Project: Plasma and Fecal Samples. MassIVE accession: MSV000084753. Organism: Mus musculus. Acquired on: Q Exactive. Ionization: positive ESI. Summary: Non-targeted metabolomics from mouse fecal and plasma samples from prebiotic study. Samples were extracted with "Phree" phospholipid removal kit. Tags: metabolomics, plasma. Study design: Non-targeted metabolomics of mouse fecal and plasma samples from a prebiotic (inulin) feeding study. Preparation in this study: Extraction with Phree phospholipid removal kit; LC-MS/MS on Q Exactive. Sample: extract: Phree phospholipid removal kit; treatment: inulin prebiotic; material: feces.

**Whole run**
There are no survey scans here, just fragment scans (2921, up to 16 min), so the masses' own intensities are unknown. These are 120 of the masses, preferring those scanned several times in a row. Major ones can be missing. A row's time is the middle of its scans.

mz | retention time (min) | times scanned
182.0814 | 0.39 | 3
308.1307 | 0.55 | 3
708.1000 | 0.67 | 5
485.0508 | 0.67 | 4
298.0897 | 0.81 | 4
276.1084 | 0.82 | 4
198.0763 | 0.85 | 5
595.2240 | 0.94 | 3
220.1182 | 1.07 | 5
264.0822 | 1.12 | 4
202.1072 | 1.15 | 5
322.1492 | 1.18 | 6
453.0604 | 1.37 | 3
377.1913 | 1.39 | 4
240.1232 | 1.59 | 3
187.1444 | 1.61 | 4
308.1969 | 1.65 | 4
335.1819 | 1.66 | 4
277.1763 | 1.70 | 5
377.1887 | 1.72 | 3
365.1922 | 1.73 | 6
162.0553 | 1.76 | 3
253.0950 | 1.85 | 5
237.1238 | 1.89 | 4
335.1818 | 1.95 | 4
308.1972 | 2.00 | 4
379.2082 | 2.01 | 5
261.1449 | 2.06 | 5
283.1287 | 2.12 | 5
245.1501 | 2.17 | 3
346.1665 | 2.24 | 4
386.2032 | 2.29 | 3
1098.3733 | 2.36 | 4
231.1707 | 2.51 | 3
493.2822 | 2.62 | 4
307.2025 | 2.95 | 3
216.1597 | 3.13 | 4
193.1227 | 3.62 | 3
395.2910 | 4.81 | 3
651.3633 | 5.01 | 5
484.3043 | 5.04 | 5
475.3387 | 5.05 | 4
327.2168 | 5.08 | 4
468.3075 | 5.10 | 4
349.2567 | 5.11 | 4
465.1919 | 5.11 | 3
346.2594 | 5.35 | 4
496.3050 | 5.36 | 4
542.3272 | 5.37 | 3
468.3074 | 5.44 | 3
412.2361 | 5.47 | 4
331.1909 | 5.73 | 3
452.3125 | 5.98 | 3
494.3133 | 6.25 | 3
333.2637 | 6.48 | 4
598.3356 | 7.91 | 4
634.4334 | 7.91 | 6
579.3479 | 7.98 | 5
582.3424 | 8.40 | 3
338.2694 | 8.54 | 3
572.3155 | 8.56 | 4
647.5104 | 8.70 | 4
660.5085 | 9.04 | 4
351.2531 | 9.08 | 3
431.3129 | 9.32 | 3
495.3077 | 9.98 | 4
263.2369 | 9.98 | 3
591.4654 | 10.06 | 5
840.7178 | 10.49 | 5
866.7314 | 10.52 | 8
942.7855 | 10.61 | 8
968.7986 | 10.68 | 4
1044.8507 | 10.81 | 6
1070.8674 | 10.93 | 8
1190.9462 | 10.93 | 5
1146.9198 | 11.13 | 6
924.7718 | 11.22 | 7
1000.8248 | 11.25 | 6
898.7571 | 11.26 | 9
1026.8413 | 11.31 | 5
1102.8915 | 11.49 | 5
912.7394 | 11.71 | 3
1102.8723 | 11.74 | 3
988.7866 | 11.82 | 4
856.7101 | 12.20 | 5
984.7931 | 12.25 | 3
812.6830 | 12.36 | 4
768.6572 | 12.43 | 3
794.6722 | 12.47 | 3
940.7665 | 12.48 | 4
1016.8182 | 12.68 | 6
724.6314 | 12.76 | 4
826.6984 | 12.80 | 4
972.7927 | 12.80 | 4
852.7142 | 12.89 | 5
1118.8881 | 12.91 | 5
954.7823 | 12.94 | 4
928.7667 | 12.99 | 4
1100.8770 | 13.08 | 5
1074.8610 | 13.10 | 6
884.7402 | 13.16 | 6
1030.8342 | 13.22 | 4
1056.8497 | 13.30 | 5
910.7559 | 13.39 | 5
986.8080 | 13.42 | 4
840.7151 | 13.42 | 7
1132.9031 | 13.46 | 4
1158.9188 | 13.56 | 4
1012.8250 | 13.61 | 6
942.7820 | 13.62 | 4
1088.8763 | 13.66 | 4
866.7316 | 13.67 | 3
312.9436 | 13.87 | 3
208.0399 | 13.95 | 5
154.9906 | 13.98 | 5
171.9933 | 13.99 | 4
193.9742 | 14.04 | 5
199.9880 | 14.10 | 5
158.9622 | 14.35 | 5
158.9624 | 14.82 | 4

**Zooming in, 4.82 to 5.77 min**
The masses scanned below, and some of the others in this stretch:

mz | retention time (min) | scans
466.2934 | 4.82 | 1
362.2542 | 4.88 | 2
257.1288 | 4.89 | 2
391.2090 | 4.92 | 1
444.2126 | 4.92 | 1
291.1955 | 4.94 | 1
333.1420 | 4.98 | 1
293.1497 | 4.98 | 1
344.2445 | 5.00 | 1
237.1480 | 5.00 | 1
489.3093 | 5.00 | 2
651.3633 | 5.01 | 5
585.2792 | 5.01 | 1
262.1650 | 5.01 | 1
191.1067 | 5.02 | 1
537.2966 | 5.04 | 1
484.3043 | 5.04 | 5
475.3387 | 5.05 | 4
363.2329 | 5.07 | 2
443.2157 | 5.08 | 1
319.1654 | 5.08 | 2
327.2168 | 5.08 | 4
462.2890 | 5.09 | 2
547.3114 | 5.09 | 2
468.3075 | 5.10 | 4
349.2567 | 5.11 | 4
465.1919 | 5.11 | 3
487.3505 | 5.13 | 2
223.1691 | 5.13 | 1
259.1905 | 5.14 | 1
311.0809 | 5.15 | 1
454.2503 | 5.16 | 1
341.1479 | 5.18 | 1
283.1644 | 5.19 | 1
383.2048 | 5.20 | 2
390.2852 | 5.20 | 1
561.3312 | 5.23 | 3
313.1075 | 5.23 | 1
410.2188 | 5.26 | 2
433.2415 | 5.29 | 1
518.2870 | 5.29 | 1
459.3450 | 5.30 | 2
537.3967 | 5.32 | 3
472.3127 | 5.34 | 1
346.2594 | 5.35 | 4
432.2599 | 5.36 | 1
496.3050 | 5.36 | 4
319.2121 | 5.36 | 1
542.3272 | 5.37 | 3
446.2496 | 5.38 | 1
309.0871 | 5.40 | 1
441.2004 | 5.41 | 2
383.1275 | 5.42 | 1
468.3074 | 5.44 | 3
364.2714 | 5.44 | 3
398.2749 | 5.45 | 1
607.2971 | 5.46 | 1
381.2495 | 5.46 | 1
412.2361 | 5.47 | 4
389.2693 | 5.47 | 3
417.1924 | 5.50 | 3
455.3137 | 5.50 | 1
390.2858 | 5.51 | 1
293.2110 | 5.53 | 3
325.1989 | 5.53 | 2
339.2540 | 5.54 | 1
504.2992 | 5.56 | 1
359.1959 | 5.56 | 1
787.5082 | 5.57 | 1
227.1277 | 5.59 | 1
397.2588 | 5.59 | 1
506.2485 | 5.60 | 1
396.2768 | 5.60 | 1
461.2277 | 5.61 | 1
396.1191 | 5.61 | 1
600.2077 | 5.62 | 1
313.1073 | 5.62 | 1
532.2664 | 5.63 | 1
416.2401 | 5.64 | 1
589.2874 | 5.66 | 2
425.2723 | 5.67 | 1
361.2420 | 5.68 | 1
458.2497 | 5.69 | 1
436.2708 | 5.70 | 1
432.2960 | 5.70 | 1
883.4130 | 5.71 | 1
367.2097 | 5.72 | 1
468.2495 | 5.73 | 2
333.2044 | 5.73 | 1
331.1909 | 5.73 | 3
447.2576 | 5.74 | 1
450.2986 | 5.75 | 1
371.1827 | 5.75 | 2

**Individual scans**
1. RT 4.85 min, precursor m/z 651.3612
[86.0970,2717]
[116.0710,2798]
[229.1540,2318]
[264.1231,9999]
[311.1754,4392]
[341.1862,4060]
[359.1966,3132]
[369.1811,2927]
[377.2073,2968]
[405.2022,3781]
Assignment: Likely formula C32H50N4O10 ([M+H]+, ion C32H51N4O10+). Class: Carboxylic acids and derivatives.
Fragment ions: 86.0970 C5H12N+; 116.0710 C5H10NO2+; 229.1540 C11H21N2O3+; 264.1231 C14H18NO4+; 311.1754 C19H23N2O2+; 341.1862 C20H25N2O3+; 359.1966 C20H27N2O4+; 369.1811 C21H25N2O4+; 377.2073 C20H29N2O5+; 405.2022 C21H29N2O6+

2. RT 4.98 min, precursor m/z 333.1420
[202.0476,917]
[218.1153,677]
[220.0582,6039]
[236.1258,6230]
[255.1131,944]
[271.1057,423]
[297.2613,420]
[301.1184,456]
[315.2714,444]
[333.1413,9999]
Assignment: Ranked ion formulas (unconfirmed): C15H22N2NaO5+, score 0.30. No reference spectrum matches.

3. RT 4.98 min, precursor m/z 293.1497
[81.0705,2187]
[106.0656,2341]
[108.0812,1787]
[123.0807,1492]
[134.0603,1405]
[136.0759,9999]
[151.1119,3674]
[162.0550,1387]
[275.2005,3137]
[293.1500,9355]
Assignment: Ion formula probably C15H21N2O4+. This spectrum alone may not be enough to confirm it.
Fragment ions: 81.0705 C6H9+; 106.0656 C7H8N+; 108.0812 C7H10N+; 123.0807 C8H11O+; 134.0603 C8H8NO+; 136.0759 C8H10NO+; 151.1119 C10H15O+; 162.0550 C9H8NO2+; 293.1500 C15H21N2O4+ precursor

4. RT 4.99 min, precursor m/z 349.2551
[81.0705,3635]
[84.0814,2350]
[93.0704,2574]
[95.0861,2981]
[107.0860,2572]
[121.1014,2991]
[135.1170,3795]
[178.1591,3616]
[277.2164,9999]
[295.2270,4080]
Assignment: Low-mass fragments fit 135.1170 C10H15+, 121.1014 C9H13+, 107.0860 C8H11+, 95.0861 C7H11+, 93.0704 C7H9+, 84.0814 C5H10N+, 81.0705 C6H9+. Often a marker: 84.0814 (lysine or pipecolate immonium); isomers are possible. Formula: undetermined. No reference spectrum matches.

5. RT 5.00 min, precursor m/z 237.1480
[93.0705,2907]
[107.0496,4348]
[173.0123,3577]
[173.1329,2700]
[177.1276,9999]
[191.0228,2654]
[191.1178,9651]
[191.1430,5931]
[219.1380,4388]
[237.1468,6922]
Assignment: Precursor loses H2O to 219.1380, CH2O2 to 191.1430, C2H4O2 to 177.1276, CH2O2 + H2O to 173.1329. Low-mass fragments fit 173.1329 C13H17+, 107.0496 C7H7O+, 93.0705 C7H9+. Formula: undetermined. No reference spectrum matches.

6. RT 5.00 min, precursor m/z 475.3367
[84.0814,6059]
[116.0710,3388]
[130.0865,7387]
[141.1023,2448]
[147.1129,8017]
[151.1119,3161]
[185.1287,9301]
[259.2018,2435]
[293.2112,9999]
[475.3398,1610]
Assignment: Low-mass fragments fit 147.1129 C6H15N2O2+, 130.0865 C6H12NO2+, 116.0710 C5H10NO2+, 84.0814 C5H10N+. Often a marker: 84.0814 (lysine or pipecolate immonium); isomers are possible. Ranked ion formulas (unconfirmed): C24H47N2O7+, score 0.43. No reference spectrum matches.

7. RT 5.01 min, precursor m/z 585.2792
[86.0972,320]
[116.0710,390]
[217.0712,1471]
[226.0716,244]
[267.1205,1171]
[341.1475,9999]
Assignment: Ranked ion formulas (unconfirmed): C29H42N2NaO9+, score 0.14. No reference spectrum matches.

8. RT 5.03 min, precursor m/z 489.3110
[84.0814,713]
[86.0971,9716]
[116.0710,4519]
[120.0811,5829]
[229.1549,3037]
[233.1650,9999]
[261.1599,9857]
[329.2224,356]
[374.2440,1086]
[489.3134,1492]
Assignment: Low-mass fragments fit 120.0811 C8H10N+, 116.0710 C5H10NO2+, 86.0971 C5H12N+, 84.0814 C5H10N+. Often a marker: 120.0811 (phenylalanine immonium), 86.0971 (leucine or isoleucine immonium); isomers are possible. Ranked ion formulas (unconfirmed): C31H41N2O3+, score 0.49. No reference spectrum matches.

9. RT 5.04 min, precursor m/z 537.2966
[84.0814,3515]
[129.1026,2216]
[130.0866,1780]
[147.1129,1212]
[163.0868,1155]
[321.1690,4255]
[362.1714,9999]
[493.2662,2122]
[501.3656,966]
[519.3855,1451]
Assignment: Low-mass fragments fit 147.1129 C6H15N2O2+, 130.0866 C6H12NO2+, 129.1026 C6H13N2O+, 84.0814 C5H10N+. Often a marker: 84.0814 (lysine or pipecolate immonium); isomers are possible. Ranked ion formulas (unconfirmed): C31H41N2O6+, score 0.17. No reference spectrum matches.

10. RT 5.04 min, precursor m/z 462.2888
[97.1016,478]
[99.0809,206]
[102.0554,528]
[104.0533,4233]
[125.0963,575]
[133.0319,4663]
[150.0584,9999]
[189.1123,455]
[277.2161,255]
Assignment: Ion formula probably C23H44NO6S+.
Fragment ions: 97.1016 C7H13+; 102.0554 C4H8NO2+; 104.0533 C4H10NS+; 125.0963 C8H13O+; 133.0319 C5H9O2S+; 150.0584 C5H12NO2S+; 189.1123 C9H17O4+

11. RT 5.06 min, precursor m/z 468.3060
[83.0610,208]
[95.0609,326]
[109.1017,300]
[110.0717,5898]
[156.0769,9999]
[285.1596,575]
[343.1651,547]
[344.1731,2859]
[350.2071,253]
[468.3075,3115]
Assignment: Likely formula C24H41N3O6 ([M+H]+, ion C24H42N3O6+). Class: Carboxylic acids and derivatives. A better scan would help confirm this.
Fragment ions: 110.0717 C5H8N3+; 156.0769 C6H10N3O2+; 468.3075 C24H42N3O6+ precursor

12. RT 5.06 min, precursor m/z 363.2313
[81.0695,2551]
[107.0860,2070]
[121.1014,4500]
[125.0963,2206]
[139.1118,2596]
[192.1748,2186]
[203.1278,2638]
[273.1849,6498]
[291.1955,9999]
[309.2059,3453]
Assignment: Low-mass fragments fit 125.0963 C8H13O+, 121.1014 C9H13+, 107.0860 C8H11+, 81.0695 C6H9+. Ranked ion formulas (unconfirmed): C18H36O5P+, score 0.23. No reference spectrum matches.

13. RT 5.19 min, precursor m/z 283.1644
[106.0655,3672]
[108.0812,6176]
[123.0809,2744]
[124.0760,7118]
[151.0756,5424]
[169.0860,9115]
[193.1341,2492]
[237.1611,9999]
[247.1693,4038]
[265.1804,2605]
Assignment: Ion formula probably C14H23N2O4+. Class: Carboxylic acids and derivatives.
Fragment ions: 106.0655 C7H8N+; 108.0812 C7H10N+; 123.0809 C8H11O+; 124.0760 C7H10NO+; 151.0756 C9H11O2+; 169.0860 C9H13O3+; 193.1341 C11H17N2O+ (loss of C3H6O3); 237.1611 C13H21N2O2+ (loss of CH2O2)

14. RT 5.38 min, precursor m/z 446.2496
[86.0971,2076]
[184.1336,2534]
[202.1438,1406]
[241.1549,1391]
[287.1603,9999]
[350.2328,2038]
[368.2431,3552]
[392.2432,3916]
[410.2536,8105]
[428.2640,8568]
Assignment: Low-mass fragments fit 86.0971 C5H12N+. Often a marker: 86.0971 (leucine or isoleucine immonium); isomers are possible. Formula: undetermined. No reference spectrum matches.

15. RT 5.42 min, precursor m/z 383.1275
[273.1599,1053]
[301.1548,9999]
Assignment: Ranked ion formulas (unconfirmed): C17H23N2O6S+, score 0.73. If right, neutral C17H22N2O6S, [M+H]+. Under C17H23N2O6S+: fragment formulas: 301.1548 C17H21N2O3+, 273.1599 C16H21N2O2+. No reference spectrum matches.

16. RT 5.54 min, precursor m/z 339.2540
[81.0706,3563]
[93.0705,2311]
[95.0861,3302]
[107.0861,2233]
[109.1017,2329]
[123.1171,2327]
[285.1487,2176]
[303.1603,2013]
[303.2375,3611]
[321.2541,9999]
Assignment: Ion formula C20H35O4+; adduct and structure open.
Fragment ions: 81.0706 C6H9+; 93.0705 C7H9+; 95.0861 C7H11+; 107.0861 C8H11+; 109.1017 C8H13+; 123.1171 C9H15+

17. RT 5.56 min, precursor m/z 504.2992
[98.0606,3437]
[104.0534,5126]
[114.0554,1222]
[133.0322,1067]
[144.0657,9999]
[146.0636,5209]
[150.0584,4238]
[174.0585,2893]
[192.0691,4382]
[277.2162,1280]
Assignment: Likely formula C25H45NO7S ([M+H]+, ion C25H46NO7S+).
Fragment ions: 98.0606 C5H8NO+; 104.0534 C4H10NS+; 114.0554 C5H8NO2+; 133.0322 C5H9O2S+; 144.0657 C6H10NO3+; 146.0636 C6H12NOS+; 150.0584 C5H12NO2S+; 174.0585 C7H12NO2S+; 192.0691 C7H14NO3S+; 277.2162 C18H29O2+

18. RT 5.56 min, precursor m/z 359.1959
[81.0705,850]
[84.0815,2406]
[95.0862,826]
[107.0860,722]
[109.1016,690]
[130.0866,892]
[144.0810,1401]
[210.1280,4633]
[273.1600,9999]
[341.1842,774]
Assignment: Ion formula probably C20H27N2O4+. A better scan would help confirm this.
Fragment ions: 81.0705 C6H9+; 84.0815 C5H10N+; 95.0862 C7H11+; 107.0860 C8H11+; 109.1016 C8H13+; 130.0866 C6H12NO2+; 144.0810 C10H10N+; 210.1280 C15H16N+; 273.1600 C16H21N2O2+ (loss of C4H6O2)

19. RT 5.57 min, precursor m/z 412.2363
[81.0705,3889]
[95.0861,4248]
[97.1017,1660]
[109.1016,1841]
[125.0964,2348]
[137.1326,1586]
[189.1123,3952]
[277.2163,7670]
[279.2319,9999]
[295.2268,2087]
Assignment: Ion formula probably C18H38NO7S+.
Fragment ions: 81.0705 C6H9+; 95.0861 C7H11+; 97.1017 C7H13+; 109.1016 C8H13+; 125.0964 C8H13O+; 137.1326 C10H17+; 189.1123 C9H17O4+

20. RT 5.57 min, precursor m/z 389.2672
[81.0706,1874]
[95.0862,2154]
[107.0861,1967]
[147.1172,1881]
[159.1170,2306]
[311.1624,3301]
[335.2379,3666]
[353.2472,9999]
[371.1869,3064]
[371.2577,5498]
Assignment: Likely formula C24H40O6 ([M+H-2H2O]+, ion C24H37O4+). Class: Steroids and steroid derivatives.
Fragment ions: 81.0706 C6H9+; 95.0862 C7H11+; 107.0861 C8H11+; 147.1172 C11H15+; 159.1170 C12H15+; 335.2379 C24H31O+ (loss of 3 H2O); 353.2472 C24H33O2+ (loss of 2 H2O); 371.2577 C24H35O3+ (loss of H2O)
Possible structures (probability): 3beta,7alpha,12alpha-Trihydroxychol-5-en-24-oic Acid, CC(CCC(=O)O)C1CCC2C3C(O)C=C4CC(O)CCC4(C)C3CC(O)C12C as [M+H-H2O]+: 0.11; CC(CCC(=O)O)C1CCC2C3C(O)C(O)C4CC(O)CCC4(C)C3CC(O)C12C as [M+H-2H2O]+: 0.05; CC(CCC(=O)O)C1CCC2C3C(=O)C(O)C4CC(O)CCC4(C)C3CCC12C as [M+H-H2O]+: 0.04; something else: 0.80

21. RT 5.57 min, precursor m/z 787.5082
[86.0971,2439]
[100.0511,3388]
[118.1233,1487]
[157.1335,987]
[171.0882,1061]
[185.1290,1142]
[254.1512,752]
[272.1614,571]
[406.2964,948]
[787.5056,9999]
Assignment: Low-mass fragments fit 118.1233 C6H16NO+, 86.0971 C5H12N+. Often a marker: 86.0971 (leucine or isoleucine immonium); isomers are possible. Formula: undetermined. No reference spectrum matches.

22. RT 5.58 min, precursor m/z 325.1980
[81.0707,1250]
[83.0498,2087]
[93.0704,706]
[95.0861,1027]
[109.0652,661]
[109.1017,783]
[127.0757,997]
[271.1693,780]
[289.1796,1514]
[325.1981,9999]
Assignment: Low-mass fragments fit 127.0757 C7H11O2+, 109.1017 C8H13+, 109.0652 C7H9O+, 95.0861 C7H11+, 93.0704 C7H9+, 83.0498 C5H7O+, 81.0707 C6H9+. Formula: undetermined. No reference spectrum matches.

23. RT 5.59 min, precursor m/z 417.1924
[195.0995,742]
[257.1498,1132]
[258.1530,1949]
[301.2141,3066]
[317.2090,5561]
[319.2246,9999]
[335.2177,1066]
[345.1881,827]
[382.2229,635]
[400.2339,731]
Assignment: Likely formula C18H34O7S ([M+Na]+, ion C18H34NaO7S+). A better scan would help confirm this.
Fragment ions: 195.0995 C9H16NaO3+; 319.2246 C18H32NaO3+ (loss of H2O4S); 345.1881 C15H30NaO7+ (loss of C3H4S)

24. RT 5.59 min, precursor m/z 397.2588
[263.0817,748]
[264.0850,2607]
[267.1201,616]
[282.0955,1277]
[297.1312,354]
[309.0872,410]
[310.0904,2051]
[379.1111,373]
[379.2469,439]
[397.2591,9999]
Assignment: Ion formula probably C22H37O6+. This spectrum alone may not be enough to confirm it.

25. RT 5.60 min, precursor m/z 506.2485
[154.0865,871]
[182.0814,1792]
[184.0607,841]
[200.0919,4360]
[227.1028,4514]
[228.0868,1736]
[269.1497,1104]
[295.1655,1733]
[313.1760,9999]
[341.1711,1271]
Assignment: Ion formula probably C25H36N3O8+. This ion alone may not settle the call.
Fragment ions: 154.0865 C8H12NO2+; 182.0814 C9H12NO3+; 184.0607 C8H10NO4+; 200.0919 C9H14NO4+; 227.1028 C10H15N2O4+; 228.0868 C10H14NO5+; 269.1497 C13H21N2O4+; 295.1655 C15H23N2O4+; 313.1760 C15H25N2O5+; 341.1711 C16H25N2O6+

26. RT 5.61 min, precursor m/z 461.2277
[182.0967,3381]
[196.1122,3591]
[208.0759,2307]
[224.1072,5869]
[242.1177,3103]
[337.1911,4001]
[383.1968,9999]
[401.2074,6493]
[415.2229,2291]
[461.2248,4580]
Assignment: Likely formula C24H32N2O7 ([M+H]+, ion C24H33N2O7+).
Fragment ions: 182.0967 C13H12N+; 196.1122 C14H14N+; 208.0759 C14H10NO+; 224.1072 C15H14NO+; 242.1177 C15H16NO2+; 337.1911 C21H25N2O2+; 383.1968 C22H27N2O4+ (loss of C2H6O3); 401.2074 C22H29N2O5+ (loss of C2H4O2); 415.2229 C23H31N2O5+ (loss of CH2O2); 461.2248 C24H33N2O7+ precursor

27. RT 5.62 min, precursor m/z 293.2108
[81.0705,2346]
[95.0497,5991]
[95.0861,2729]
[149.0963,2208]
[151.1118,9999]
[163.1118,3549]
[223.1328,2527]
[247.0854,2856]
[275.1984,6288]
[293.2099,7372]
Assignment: Low-mass fragments fit 149.0963 C10H13O+, 95.0861 C7H11+, 95.0497 C6H7O+, 81.0705 C6H9+. Formula: undetermined. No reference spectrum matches.

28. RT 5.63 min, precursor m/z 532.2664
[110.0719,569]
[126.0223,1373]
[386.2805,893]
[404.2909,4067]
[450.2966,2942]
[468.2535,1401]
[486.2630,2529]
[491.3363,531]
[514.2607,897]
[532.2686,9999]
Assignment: Precursor loses CH2O2 to 486.2630. Formula: undetermined. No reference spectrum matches.

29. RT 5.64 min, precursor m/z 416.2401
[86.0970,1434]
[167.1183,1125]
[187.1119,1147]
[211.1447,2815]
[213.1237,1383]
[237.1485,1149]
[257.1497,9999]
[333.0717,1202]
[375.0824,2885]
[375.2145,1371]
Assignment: Ion formula probably C22H35NNaO5+. This ion alone may not settle the call.

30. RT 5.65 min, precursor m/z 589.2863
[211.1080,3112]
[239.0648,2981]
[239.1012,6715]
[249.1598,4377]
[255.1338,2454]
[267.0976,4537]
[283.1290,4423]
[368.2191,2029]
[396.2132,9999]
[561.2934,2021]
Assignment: Ion formula probably C29H41N4O9+.
Fragment ions: 211.1080 C10H15N2O3+; 249.1598 C14H21N2O2+; 255.1338 C12H19N2O4+; 267.0976 C12H15N2O5+; 283.1290 C13H19N2O5+; 368.2191 C18H30N3O5+; 396.2132 C19H30N3O6+; 561.2934 C28H41N4O8+ (loss of CO)

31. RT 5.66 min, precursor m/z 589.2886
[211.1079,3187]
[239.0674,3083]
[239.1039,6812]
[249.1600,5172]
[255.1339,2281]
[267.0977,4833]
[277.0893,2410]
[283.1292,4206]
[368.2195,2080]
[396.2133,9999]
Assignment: Ion formula probably C29H41N4O9+.
Fragment ions: 211.1079 C10H15N2O3+; 239.0674 C10H11N2O5+; 239.1039 C11H15N2O4+; 249.1600 C14H21N2O2+; 255.1339 C12H19N2O4+; 267.0977 C12H15N2O5+; 277.0893 C21H11N+•; 283.1292 C13H19N2O5+; 368.2195 C18H30N3O5+; 396.2133 C19H30N3O6+

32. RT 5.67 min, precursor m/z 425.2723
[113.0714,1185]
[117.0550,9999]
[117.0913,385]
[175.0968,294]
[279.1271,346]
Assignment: Likely formula C20H40O9 ([M+H]+, ion C20H41O9+).
Fragment ions: 117.0550 C5H9O3+

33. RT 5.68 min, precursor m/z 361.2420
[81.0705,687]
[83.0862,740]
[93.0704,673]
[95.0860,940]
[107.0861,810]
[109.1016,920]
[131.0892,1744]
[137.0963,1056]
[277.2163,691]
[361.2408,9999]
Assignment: Low-mass fragments fit 109.1016 C8H13+, 107.0861 C8H11+, 95.0860 C7H11+, 93.0704 C7H9+, 83.0862 C6H11+, 81.0705 C6H9+. Formula: undetermined. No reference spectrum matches.

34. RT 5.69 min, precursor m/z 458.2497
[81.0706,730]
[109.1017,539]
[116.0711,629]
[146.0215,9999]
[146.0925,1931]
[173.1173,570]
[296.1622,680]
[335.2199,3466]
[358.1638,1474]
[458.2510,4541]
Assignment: Low-mass fragments fit 146.0925 C5H12N3O2+, 116.0711 C5H10NO2+, 109.1017 C8H13+, 81.0706 C6H9+. Formula: undetermined. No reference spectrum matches.

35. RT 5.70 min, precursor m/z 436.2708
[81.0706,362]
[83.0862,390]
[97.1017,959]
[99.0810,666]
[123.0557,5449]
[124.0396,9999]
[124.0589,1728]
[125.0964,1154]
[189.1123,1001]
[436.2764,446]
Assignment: Low-mass fragments fit 125.0964 C8H13O+, 124.0396 C6H6NO2+, 123.0557 C6H7N2O+, 99.0810 C6H11O+, 97.1017 C7H13+. Formula: undetermined. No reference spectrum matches.

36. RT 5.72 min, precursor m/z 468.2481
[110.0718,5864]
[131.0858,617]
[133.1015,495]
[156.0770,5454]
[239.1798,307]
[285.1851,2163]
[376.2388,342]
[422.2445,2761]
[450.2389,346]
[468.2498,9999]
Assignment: Likely formula C26H33N3O5 ([M+H]+, ion C26H34N3O5+).
Fragment ions: 110.0718 C5H8N3+; 131.0858 C10H11+; 133.1015 C10H13+; 156.0770 C6H10N3O2+; 239.1798 C18H23+; 285.1851 C19H25O2+; 376.2388 C24H30N3O+ (loss of C2H4O4); 422.2445 C25H32N3O3+ (loss of CH2O2); 450.2389 C26H32N3O4+ (loss of H2O); 468.2498 C26H34N3O5+ precursor

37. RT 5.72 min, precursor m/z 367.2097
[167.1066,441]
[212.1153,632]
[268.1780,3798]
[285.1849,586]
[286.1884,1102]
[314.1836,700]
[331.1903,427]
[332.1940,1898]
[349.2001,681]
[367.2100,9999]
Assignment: Precursor loses H2O to 349.2001, 2 H2O to 331.1903. Formula: undetermined. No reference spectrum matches.

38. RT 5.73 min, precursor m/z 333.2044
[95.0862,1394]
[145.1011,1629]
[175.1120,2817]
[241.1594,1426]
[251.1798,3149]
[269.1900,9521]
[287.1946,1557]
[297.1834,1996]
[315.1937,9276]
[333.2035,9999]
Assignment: Precursor loses H2O to 315.1937, 2 H2O to 297.1834, CH2O2 + H2O to 269.1900. Low-mass fragments fit 145.1011 C11H13+, 95.0862 C7H11+. Formula: undetermined. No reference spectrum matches.

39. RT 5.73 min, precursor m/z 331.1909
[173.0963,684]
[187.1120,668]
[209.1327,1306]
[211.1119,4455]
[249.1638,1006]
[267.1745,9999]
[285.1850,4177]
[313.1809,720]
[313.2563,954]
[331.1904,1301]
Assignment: Tentatively 15-Hydroxy-7-oxodehydroabietic acid, CC(C)(O)c1ccc2c(c1)C(=O)CC1C(C)(C(=O)O)CCCC21C or a related isomer (C20H26O4, [M+H]+). Class: Prenol lipids.
Fragment ions: 173.0963 C12H13O+; 187.1120 C13H15O+; 209.1327 C16H17+; 211.1119 C15H15O+; 249.1638 C19H21+; 267.1745 C19H23O+ (loss of CH2O2 + H2O); 285.1850 C19H25O2+ (loss of CH2O2); 313.1809 C20H25O3+ (loss of H2O); 331.1904 C20H27O4+ precursor
Possible structures for C20H26O4 [M+H]+ (probability): 15-Hydroxy-7-oxodehydroabietic acid, CC(C)(O)c1ccc2c(c1)C(=O)CC1C(C)(C(=O)O)CCCC21C: 0.24; C=C(CO)c1ccc2c(c1)C(O)CC1C(C)(C(=O)O)CCCC21C: 0.12; something else: 0.64

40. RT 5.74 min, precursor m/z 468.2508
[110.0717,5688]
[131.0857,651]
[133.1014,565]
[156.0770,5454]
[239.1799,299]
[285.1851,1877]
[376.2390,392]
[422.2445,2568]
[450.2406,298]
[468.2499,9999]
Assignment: Likely formula C26H33N3O5 ([M+H]+, ion C26H34N3O5+).
Fragment ions: 110.0717 C5H8N3+; 131.0857 C10H11+; 133.1014 C10H13+; 156.0770 C6H10N3O2+; 239.1799 C18H23+; 285.1851 C19H25O2+; 376.2390 C24H30N3O+ (loss of C2H4O4); 422.2445 C25H32N3O3+ (loss of CH2O2); 450.2406 C26H32N3O4+ (loss of H2O); 468.2499 C26H34N3O5+ precursor

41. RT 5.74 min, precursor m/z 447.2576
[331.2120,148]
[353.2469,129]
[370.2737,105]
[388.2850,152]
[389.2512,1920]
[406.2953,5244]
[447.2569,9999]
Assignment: Ion formula probably C20H40NaO9+. This ion alone may not settle the call.

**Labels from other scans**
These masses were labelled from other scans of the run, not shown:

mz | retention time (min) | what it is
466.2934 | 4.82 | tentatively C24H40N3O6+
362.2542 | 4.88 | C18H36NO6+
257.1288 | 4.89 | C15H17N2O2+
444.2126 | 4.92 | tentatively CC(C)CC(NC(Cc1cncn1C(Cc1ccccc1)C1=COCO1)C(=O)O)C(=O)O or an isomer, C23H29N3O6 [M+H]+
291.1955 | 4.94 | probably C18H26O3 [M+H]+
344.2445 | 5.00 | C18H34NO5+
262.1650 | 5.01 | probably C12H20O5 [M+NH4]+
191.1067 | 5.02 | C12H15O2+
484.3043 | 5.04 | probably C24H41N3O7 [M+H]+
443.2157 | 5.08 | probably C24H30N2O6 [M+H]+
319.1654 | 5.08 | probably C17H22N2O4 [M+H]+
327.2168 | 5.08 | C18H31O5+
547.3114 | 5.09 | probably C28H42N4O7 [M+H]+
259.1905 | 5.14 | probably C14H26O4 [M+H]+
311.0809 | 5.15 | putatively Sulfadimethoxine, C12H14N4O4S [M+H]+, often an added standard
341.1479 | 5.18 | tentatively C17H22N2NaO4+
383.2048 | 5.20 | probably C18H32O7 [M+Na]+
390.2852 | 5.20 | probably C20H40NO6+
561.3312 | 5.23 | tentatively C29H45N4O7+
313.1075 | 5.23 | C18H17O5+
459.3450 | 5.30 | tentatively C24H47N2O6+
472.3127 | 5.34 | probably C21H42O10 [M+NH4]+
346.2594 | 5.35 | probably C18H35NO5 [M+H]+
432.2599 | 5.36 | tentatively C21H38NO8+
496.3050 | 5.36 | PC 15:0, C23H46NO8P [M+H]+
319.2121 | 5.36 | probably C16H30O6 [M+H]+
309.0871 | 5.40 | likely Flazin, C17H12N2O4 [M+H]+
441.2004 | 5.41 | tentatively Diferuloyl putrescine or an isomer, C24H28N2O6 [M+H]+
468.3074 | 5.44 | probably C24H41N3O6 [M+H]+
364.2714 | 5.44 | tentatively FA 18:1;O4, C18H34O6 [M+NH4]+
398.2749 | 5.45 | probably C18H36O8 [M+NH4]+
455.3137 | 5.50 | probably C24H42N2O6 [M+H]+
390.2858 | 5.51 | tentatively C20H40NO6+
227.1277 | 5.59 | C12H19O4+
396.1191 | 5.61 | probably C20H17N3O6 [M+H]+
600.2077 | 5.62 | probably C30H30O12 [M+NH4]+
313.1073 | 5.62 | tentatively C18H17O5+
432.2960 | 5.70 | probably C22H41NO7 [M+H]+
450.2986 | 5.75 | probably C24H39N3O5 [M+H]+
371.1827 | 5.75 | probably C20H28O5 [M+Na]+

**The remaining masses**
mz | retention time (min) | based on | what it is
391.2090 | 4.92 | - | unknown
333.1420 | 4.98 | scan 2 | unknown
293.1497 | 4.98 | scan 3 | tentatively C15H21N2O4+
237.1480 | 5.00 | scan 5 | unknown
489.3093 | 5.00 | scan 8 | unknown
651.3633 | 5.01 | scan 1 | probably C32H50N4O10 [M+H]+
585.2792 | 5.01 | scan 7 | unknown
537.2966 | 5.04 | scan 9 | unknown
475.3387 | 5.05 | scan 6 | unknown
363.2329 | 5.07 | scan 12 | unknown
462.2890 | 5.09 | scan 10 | tentatively C23H44NO6S+
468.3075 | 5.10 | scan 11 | probably C24H41N3O6 [M+H]+
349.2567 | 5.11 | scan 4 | unknown
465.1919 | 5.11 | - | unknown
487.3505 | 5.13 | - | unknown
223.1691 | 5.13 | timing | probably [M+H-2H2O]+ of the molecule that gives 259.1905 (C14H26O4)
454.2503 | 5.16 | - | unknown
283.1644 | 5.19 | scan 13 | tentatively C14H23N2O4+
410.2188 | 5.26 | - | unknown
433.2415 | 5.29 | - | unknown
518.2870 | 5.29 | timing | probably [M+Na]+ of the molecule that gives 496.3050 (PC 15:0)
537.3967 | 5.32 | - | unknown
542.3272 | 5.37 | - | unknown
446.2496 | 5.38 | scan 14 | unknown
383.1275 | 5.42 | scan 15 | unknown
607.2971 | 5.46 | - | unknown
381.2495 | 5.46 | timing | probably [M+H]+ of the molecule that gives 398.2749 (C18H36O8)
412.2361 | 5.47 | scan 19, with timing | probably [M+NH4]+ of the molecule that gives 417.1924 (C18H34O7S)
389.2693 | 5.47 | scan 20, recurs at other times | probably C24H40O6 [M+H-2H2O]+ (perhaps background, or a peak's tail)
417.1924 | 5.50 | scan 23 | probably C18H34O7S [M+Na]+
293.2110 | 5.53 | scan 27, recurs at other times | unknown (perhaps background, or a peak's tail)
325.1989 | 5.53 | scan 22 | unknown
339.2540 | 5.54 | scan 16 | C20H35O4+
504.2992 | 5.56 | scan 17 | probably C25H45NO7S [M+H]+
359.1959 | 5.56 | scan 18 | tentatively C20H27N2O4+
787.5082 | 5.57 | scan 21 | unknown
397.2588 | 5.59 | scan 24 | tentatively C22H37O6+
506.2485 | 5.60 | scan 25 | tentatively C25H36N3O8+
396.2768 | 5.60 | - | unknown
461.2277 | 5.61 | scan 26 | probably C24H32N2O7 [M+H]+
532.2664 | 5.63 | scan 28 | unknown
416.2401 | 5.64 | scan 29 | tentatively C22H35NNaO5+
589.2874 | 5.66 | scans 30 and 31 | tentatively C29H41N4O9+
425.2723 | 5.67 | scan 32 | probably C20H40O9 [M+H]+
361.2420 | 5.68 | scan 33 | unknown
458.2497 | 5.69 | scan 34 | unknown
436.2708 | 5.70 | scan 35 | unknown
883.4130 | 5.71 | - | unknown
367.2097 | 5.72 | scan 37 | unknown
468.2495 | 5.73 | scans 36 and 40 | probably C26H33N3O5 [M+H]+
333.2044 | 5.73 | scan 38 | unknown
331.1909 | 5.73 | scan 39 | tentatively 15-Hydroxy-7-oxodehydroabietic acid or an isomer, C20H26O4 [M+H]+
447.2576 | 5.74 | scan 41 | tentatively C20H40NaO9+

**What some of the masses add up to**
- At 5.14 min, 2 masses probably come from one molecule, C14H26O4: 259.1905 [M+H]+ and 223.1691 [M+H-2H2O]+.
- At 5.36 min, 2 masses probably come from one molecule, PC 15:0 (C23H46NO8P): 496.3050 [M+H]+ and 518.2870 [M+Na]+.
- At 5.45 min, 2 masses probably come from one molecule, C18H36O8: 398.2749 [M+NH4]+ and 381.2495 [M+H]+.
- At 5.50 min, 2 masses probably come from one molecule, C18H34O7S: 417.1924 [M+Na]+ and 412.2361 [M+NH4]+.